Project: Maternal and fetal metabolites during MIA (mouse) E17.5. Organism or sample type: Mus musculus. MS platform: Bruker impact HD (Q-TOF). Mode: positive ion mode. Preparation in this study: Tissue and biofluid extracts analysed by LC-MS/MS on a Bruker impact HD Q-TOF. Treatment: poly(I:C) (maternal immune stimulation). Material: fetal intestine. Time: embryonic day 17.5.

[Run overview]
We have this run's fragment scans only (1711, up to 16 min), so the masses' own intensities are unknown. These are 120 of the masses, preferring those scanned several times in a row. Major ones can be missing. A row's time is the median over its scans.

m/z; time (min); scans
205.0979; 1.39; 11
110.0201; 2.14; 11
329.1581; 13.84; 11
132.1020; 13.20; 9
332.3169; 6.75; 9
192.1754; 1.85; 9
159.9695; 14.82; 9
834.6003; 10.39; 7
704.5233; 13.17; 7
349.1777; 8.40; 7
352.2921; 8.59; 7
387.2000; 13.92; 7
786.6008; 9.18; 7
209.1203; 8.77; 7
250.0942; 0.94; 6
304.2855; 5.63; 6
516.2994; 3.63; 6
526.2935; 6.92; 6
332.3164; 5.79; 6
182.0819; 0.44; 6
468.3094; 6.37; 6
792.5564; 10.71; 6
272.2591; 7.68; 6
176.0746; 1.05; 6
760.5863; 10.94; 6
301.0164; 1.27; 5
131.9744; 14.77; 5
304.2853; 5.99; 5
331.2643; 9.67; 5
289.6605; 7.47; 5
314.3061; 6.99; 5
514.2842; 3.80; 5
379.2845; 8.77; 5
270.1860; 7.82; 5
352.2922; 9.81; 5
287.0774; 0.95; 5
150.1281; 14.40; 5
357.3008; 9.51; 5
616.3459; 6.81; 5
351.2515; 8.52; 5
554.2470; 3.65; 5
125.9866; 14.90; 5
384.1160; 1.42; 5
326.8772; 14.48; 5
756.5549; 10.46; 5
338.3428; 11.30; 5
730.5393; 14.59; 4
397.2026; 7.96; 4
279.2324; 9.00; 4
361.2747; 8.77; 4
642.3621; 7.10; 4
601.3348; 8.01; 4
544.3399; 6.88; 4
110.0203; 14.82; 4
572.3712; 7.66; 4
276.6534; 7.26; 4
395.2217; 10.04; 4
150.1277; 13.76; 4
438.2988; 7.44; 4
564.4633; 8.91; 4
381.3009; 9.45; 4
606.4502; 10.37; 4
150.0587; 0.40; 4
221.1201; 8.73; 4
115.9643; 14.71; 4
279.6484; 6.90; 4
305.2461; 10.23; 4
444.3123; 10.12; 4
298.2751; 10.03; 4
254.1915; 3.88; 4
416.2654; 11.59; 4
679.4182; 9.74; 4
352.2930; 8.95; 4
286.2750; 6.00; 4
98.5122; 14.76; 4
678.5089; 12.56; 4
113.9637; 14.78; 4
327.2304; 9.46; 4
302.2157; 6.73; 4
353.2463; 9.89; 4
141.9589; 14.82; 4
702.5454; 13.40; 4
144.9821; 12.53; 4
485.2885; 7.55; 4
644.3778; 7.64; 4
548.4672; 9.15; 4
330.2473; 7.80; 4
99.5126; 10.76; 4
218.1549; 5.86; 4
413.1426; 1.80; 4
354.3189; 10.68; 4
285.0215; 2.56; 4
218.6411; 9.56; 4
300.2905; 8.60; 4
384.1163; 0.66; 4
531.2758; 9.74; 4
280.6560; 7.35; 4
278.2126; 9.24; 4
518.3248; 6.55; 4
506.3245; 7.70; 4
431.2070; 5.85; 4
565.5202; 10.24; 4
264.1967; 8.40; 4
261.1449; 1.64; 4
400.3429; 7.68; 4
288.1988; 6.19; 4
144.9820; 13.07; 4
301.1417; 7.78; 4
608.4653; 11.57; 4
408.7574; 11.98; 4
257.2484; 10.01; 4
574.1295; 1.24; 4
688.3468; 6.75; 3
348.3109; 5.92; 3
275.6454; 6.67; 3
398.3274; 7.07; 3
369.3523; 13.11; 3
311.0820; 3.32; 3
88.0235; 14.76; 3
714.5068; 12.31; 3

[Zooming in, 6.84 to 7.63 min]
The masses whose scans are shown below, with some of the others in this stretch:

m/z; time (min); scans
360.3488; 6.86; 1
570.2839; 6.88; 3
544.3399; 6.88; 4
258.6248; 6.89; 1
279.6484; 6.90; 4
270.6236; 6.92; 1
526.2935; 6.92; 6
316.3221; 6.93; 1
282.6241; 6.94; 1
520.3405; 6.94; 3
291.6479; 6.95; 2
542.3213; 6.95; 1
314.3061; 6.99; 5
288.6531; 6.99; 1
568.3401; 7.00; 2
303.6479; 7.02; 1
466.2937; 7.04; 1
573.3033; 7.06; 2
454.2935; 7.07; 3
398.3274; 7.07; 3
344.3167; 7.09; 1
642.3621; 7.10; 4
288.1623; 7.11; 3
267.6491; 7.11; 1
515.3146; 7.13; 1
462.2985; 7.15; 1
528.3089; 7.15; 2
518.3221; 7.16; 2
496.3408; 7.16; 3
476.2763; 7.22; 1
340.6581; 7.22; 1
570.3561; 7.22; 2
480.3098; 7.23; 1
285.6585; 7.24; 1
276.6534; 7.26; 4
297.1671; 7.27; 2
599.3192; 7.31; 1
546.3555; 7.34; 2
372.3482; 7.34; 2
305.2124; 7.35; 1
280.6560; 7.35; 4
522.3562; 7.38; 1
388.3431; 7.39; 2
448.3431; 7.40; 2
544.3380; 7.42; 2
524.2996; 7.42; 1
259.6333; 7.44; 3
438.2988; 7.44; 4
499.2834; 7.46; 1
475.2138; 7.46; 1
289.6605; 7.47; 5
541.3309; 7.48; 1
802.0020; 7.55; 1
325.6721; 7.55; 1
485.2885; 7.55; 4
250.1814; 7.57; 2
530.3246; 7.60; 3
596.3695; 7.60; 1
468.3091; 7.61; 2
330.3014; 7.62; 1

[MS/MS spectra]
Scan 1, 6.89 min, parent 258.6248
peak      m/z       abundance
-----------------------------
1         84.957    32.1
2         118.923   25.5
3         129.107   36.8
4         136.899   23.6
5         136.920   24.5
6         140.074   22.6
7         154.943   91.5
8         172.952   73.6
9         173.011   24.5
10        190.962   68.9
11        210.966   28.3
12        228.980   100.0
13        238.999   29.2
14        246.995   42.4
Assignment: Reads as inorganic or metal-containing ion. A better scan would help confirm this. (p = 0.78)

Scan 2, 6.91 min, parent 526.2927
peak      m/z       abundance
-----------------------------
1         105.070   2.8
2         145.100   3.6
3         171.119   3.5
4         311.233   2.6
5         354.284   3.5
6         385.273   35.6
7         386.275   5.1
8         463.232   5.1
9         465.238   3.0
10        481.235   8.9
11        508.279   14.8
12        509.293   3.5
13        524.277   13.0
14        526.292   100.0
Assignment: [M+H]+ of LPE 22:6, C27H44NO7P (rule-based lipid annotation).
Peaks: m/z 105.070 C8H9+; m/z 145.100 C11H13+; m/z 481.235 C25H38O7P+; m/z 526.292 C27H45NO7P+ (precursor)

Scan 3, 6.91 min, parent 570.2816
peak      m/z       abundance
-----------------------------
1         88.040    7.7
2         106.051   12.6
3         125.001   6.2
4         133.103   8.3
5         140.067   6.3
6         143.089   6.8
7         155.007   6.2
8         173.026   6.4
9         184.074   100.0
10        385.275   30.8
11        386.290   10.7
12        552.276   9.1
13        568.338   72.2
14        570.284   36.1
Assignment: Ion C28H45NO9P+, likely [M+H]+ of C28H44NO9P; structure open. (p = 0.79). Class: Glycerophospholipids. A better scan would help confirm this.
Peaks: m/z 88.040 C3H6NO2+; m/z 184.074 C5H15NO4P+; m/z 385.275 C25H37O3+; m/z 386.290 C21H40NO5+; m/z 552.276 C28H43NO8P+; m/z 570.284 C28H45NO9P+ (precursor)

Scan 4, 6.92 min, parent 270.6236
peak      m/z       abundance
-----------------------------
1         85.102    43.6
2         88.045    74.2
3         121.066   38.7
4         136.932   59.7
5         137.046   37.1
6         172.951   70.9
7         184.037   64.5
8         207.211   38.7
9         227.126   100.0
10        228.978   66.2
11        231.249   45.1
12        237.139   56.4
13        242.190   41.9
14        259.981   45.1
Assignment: No annotation.

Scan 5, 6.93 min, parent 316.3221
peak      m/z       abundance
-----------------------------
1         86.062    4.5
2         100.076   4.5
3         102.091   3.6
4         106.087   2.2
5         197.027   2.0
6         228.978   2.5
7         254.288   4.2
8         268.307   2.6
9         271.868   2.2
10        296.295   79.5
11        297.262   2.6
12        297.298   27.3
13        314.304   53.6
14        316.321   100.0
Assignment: Ion formula probably C19H42NO2+. A better scan would help confirm this.

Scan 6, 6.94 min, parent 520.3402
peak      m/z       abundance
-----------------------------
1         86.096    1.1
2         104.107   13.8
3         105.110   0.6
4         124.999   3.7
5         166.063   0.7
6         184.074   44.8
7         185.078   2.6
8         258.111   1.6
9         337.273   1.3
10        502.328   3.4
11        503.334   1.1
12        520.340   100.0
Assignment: Lipid: LPC 18:2 (C26H50NO7P, [M+H]+).
Peaks: m/z 104.107 C5H14NO+; m/z 124.999 C2H6O4P+; m/z 184.074 C5H15NO4P+; m/z 502.328 C26H49NO6P+; m/z 520.340 C26H51NO7P+ (precursor)

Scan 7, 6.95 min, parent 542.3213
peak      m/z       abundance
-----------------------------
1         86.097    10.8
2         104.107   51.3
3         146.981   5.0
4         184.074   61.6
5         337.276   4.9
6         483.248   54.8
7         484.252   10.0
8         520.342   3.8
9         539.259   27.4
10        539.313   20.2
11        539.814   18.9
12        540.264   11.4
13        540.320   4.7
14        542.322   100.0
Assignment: Elutes with scan 6, and the two masses fit one molecule, C26H50NO7P, as [M+H]+ there and [M+Na]+ here. The ion is then C26H50NNaO7P+.
Peaks: m/z 86.097 C5H12N+; m/z 104.107 C5H14NO+; m/z 146.981 C2H5NaO4P+; m/z 337.276 C21H37O3+; m/z 483.248 C23H41NaO7P+

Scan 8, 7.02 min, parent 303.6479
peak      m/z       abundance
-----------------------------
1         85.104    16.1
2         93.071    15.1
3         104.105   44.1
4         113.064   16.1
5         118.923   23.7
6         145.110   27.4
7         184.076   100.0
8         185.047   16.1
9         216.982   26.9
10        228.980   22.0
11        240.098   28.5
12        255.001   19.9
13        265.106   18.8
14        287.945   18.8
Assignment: Small ions: 93.071 C7H9+.

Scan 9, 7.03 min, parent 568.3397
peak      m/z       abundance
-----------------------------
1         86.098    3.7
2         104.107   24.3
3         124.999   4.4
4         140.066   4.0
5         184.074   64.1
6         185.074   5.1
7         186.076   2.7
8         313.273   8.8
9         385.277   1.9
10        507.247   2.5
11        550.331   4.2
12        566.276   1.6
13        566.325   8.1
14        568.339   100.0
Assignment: Level 3: LPC 22:6 | C30H50NO7P | [M+H]+.
Peaks: m/z 86.098 C5H12N+; m/z 104.107 C5H14NO+; m/z 124.999 C2H6O4P+; m/z 184.074 C5H15NO4P+; m/z 313.273 C19H37O3+; m/z 550.331 C30H49NO6P+; m/z 568.339 C30H51NO7P+ (precursor)

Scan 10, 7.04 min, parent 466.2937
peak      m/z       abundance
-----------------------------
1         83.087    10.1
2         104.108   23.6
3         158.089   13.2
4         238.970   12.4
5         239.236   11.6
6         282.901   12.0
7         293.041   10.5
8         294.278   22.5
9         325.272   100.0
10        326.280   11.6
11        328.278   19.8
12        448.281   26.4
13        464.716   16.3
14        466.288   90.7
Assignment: Precursor ion composition C22H45NO7P+; no structure assigned.
Peaks: m/z 239.236 C16H31O+; m/z 294.278 C19H36NO+; m/z 448.281 C22H43NO6P+

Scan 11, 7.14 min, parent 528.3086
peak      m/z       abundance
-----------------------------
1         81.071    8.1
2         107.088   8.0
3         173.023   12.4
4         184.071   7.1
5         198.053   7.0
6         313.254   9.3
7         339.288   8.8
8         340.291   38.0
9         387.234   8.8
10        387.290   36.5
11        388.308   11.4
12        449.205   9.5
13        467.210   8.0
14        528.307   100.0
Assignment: Ion formula probably C27H47NO7P+.

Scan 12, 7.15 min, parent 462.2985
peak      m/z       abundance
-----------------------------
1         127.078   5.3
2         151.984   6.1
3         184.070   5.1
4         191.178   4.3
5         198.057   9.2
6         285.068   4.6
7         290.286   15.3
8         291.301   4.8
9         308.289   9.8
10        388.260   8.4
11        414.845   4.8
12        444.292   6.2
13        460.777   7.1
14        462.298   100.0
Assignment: Ion formula probably C23H45NO6P+.

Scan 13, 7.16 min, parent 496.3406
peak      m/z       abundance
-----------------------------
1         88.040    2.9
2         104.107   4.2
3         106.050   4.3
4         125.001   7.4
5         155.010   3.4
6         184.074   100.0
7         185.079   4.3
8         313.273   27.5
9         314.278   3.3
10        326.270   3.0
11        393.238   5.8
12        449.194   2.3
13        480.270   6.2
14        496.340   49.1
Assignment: LPC 16:0, C24H50NO7P, [M+H]+; lysophosphatidylcholine by its class-specific fragments.
Peaks: m/z 104.107 C5H14NO+; m/z 106.050 C3H8NO3+; m/z 125.001 C2H6O4P+; m/z 184.074 C5H15NO4P+; m/z 313.273 C19H37O3+; m/z 496.340 C24H51NO7P+ (precursor)

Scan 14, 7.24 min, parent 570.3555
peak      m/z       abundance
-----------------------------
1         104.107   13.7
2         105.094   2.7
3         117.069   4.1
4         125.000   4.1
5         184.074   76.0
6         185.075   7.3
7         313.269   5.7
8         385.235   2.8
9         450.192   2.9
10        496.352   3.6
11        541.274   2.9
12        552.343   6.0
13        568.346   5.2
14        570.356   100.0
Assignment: lysophosphatidylcholine; LPC 22:5; C30H52NO7P; [M+H]+. The chain is known only by its carbons and double bonds.
Peaks: m/z 104.107 C5H14NO+; m/z 125.000 C2H6O4P+; m/z 184.074 C5H15NO4P+; m/z 552.343 C30H51NO6P+; m/z 570.356 C30H53NO7P+ (precursor)

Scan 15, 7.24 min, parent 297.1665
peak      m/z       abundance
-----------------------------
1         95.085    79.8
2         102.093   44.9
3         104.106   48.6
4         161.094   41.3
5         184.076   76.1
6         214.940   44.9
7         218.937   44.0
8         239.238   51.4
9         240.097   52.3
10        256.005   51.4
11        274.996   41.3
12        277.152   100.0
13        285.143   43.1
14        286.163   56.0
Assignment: Small ions: 104.106 C5H14NO+, 95.085 C7H11+. Commonly read as 104.106 (choline), though other structures fit.

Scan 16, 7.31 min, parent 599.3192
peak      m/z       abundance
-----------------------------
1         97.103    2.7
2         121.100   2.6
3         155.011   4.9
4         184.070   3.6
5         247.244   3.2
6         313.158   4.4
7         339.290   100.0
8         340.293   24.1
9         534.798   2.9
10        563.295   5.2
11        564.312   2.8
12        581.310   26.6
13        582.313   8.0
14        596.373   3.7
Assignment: A weak lead: LPI 18:1, C27H51O12P, [M+H]+. A better scan would help confirm this. (p = 0.69).
Peaks: m/z 155.011 C3H8O5P+; m/z 339.290 C21H39O3+; m/z 581.310 C27H50O11P+

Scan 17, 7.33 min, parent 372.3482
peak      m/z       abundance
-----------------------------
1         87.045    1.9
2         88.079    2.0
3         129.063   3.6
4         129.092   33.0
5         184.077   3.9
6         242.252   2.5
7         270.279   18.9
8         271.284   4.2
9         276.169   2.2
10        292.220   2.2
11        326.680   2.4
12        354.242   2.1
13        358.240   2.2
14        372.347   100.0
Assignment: Ion formula probably C22H46NO3+. (p = 0.84).
Peaks: m/z 87.045 C4H7O2+; m/z 129.092 C7H13O2+; m/z 270.279 C17H36NO+; m/z 372.347 C22H46NO3+ (precursor)

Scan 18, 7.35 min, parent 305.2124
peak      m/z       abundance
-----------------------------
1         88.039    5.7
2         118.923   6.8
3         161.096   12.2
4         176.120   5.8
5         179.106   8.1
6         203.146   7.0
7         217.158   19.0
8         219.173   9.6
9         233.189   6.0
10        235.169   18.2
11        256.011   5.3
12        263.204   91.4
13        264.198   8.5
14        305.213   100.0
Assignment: Ion formula probably C19H29O3+.

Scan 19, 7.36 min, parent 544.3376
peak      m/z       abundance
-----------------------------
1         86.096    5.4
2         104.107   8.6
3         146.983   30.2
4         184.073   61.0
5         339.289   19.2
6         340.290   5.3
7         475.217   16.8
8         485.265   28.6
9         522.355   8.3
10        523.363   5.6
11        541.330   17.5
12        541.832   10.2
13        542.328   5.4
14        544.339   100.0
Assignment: Composition C26H52NNaO7P+; not identified further. (p = 0.95). Class: Glycerophospholipids.
Peaks: m/z 86.096 C5H12N+; m/z 104.107 C5H14NO+; m/z 485.265 C23H43NaO7P+; m/z 544.339 C26H52NNaO7P+ (precursor)

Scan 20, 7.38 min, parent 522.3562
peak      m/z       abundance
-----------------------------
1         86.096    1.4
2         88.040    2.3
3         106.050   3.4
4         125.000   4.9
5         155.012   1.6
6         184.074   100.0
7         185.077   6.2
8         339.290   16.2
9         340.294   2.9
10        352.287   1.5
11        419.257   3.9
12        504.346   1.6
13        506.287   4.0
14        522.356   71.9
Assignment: Composition C26H53NO7P+; not identified further. (p = 1.00).
Peaks: m/z 125.000 C2H6O4P+; m/z 184.074 C5H15NO4P+; m/z 339.290 C21H39O3+; m/z 522.356 C26H53NO7P+ (precursor)

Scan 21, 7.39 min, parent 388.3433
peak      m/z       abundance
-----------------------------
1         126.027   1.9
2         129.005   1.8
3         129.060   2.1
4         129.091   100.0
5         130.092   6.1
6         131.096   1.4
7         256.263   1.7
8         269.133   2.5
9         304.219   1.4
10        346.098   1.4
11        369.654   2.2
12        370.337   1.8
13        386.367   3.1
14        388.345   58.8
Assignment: Tentative formulas, best first: C22H46NO4+ 0.43.

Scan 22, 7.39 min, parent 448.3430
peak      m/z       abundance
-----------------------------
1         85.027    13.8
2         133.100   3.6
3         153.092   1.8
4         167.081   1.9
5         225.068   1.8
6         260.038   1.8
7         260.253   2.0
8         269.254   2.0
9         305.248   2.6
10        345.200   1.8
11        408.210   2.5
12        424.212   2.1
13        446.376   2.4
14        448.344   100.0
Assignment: Composition C27H46NO4+; not identified further.

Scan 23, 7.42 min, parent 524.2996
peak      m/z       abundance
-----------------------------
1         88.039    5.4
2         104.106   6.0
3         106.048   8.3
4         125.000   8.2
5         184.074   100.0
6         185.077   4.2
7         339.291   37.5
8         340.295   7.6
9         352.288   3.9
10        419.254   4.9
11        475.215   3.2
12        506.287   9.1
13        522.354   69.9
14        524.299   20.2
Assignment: Ion C24H47NO9P+, likely [M+H]+ of C24H46NO9P; structure open. (p = 1.00). Class: Glycerophospholipids.
Peaks: m/z 88.039 C3H6NO2+; m/z 104.106 C5H14NO+; m/z 125.000 C2H6O4P+; m/z 184.074 C5H15NO4P+; m/z 339.291 C21H39O3+; m/z 419.254 C21H40O6P+; m/z 506.287 C24H45NO8P+; m/z 524.299 C24H47NO9P+ (precursor)

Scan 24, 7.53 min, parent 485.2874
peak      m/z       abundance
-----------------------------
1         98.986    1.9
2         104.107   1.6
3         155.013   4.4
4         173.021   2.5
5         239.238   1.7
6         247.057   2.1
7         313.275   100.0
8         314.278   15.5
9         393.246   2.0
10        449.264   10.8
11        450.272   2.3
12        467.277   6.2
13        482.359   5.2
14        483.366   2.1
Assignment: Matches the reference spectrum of LPG 16:0: C22H45O9P, ion [M+H]+. Belongs to lysophosphatidylglycerol.
Peaks: m/z 173.021 C3H10O6P+; m/z 239.238 C16H31O+; m/z 247.057 C6H16O8P+; m/z 313.275 C19H37O3+; m/z 449.264 C22H42O7P+

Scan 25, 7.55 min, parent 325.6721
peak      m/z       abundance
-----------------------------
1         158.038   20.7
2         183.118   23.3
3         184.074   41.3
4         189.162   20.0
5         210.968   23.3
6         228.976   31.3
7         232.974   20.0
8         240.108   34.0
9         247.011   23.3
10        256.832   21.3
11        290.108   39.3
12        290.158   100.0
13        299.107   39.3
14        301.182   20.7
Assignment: No confident match or formula.

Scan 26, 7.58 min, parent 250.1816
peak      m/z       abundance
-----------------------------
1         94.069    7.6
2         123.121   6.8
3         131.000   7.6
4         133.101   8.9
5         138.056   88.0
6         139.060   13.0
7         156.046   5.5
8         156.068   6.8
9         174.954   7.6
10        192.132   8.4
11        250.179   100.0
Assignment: Ion C15H24NO2+, likely [M+H]+ of C15H23NO2; structure open. (p = 0.78).
Structure candidates for C15H23NO2 [M+H]+, most likely first: Octyl 4-aminobenzoate, CCCCCCCCOC(=O)c1ccc(N)cc1, p=43%; 2-ethylhexyl 4-aminobenzoate, CCCCC(CC)COC(=O)c1ccc(N)cc1, p=6%; octan-2-yl 4-aminobenzoate, CCCCCCC(C)OC(=O)c1ccc(N)cc1, p=3%; not listed, p=48%
Peaks: m/z 133.101 C10H13+; m/z 138.056 C7H8NO2+; m/z 250.179 C15H24NO2+ (precursor)

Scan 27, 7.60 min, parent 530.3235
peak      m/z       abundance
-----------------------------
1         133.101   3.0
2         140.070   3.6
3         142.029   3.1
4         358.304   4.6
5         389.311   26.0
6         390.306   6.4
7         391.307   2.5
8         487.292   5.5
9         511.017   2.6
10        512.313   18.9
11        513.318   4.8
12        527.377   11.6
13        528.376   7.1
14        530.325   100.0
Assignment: Ion formula probably C27H49NO7P+.

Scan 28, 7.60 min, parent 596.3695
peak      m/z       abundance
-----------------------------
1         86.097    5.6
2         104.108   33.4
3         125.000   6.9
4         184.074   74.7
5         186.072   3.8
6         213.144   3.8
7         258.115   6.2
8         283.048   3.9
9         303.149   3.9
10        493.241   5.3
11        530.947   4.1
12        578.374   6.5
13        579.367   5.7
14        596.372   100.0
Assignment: Ion C32H55NO7P+, likely [M+H]+ of C32H54NO7P; structure open. (p = 0.74). Class: Glycerophospholipids.
Peaks: m/z 86.097 C5H12N+; m/z 104.108 C5H14NO+; m/z 125.000 C2H6O4P+; m/z 184.074 C5H15NO4P+; m/z 258.115 C15H16NO3+; m/z 596.372 C32H55NO7P+ (precursor)

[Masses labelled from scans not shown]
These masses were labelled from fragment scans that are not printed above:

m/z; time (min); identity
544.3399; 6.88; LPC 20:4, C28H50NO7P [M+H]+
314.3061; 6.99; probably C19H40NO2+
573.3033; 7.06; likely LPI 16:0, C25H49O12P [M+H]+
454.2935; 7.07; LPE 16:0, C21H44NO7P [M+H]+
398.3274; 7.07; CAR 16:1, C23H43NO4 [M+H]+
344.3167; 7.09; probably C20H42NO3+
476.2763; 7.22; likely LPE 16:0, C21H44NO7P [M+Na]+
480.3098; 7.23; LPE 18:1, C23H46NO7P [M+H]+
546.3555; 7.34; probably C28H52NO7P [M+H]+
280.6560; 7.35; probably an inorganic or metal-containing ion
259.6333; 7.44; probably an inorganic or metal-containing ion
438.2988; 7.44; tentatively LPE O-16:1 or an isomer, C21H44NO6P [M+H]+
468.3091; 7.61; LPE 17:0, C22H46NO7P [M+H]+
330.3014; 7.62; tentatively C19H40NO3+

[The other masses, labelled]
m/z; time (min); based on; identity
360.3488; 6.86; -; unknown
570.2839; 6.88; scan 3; probably C28H44NO9P [M+H]+
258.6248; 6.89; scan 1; probably an inorganic or metal-containing ion
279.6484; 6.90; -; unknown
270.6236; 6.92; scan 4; unknown
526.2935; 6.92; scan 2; LPE 22:6, C27H44NO7P [M+H]+
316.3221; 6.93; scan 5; tentatively C19H42NO2+
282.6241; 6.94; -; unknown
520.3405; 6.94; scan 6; LPC 18:2, C26H50NO7P [M+H]+
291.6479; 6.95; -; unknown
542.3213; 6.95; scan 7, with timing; probably [M+Na]+ of the molecule that gives 520.3405 (LPC 18:2)
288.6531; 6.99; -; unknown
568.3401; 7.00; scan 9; LPC 22:6, C30H50NO7P [M+H]+
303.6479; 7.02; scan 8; unknown
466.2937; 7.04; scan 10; C22H45NO7P+
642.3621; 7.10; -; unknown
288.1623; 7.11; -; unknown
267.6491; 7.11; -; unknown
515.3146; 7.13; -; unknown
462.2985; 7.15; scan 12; tentatively C23H45NO6P+
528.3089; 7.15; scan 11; tentatively C27H47NO7P+
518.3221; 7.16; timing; probably [M+Na]+ of the molecule that gives 496.3408 (LPC 16:0)
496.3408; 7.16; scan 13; LPC 16:0, C24H50NO7P [M+H]+
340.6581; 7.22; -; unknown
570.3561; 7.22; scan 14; LPC 22:5, C30H52NO7P [M+H]+
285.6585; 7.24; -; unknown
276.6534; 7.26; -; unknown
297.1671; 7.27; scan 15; unknown
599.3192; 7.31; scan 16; tentatively LPI 18:1, C27H51O12P [M+H]+
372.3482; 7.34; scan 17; tentatively C22H46NO3+
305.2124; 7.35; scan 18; tentatively C19H29O3+
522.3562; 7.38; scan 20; C26H53NO7P+
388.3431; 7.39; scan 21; unknown
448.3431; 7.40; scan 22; probably C27H46NO4+
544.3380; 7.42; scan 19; C26H52NNaO7P+
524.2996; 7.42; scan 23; probably C24H46NO9P [M+H]+
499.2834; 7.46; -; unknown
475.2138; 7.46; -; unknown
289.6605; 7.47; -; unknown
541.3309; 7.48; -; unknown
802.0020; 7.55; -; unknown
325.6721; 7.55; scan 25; unknown
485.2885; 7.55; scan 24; putatively LPG 16:0, C22H45O9P [M+H]+
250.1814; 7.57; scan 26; probably C15H23NO2 [M+H]+
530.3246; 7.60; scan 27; tentatively C27H49NO7P+
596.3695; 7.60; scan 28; probably C32H54NO7P [M+H]+

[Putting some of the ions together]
- At 6.94 min, 2 masses probably come from one molecule, LPC 18:2 (C26H50NO7P): 520.3405 [M+H]+ and 542.3213 [M+Na]+.
- At 7.16 min, 2 masses probably come from one molecule, LPC 16:0 (C24H50NO7P): 496.3408 [M+H]+ and 518.3221 [M+Na]+.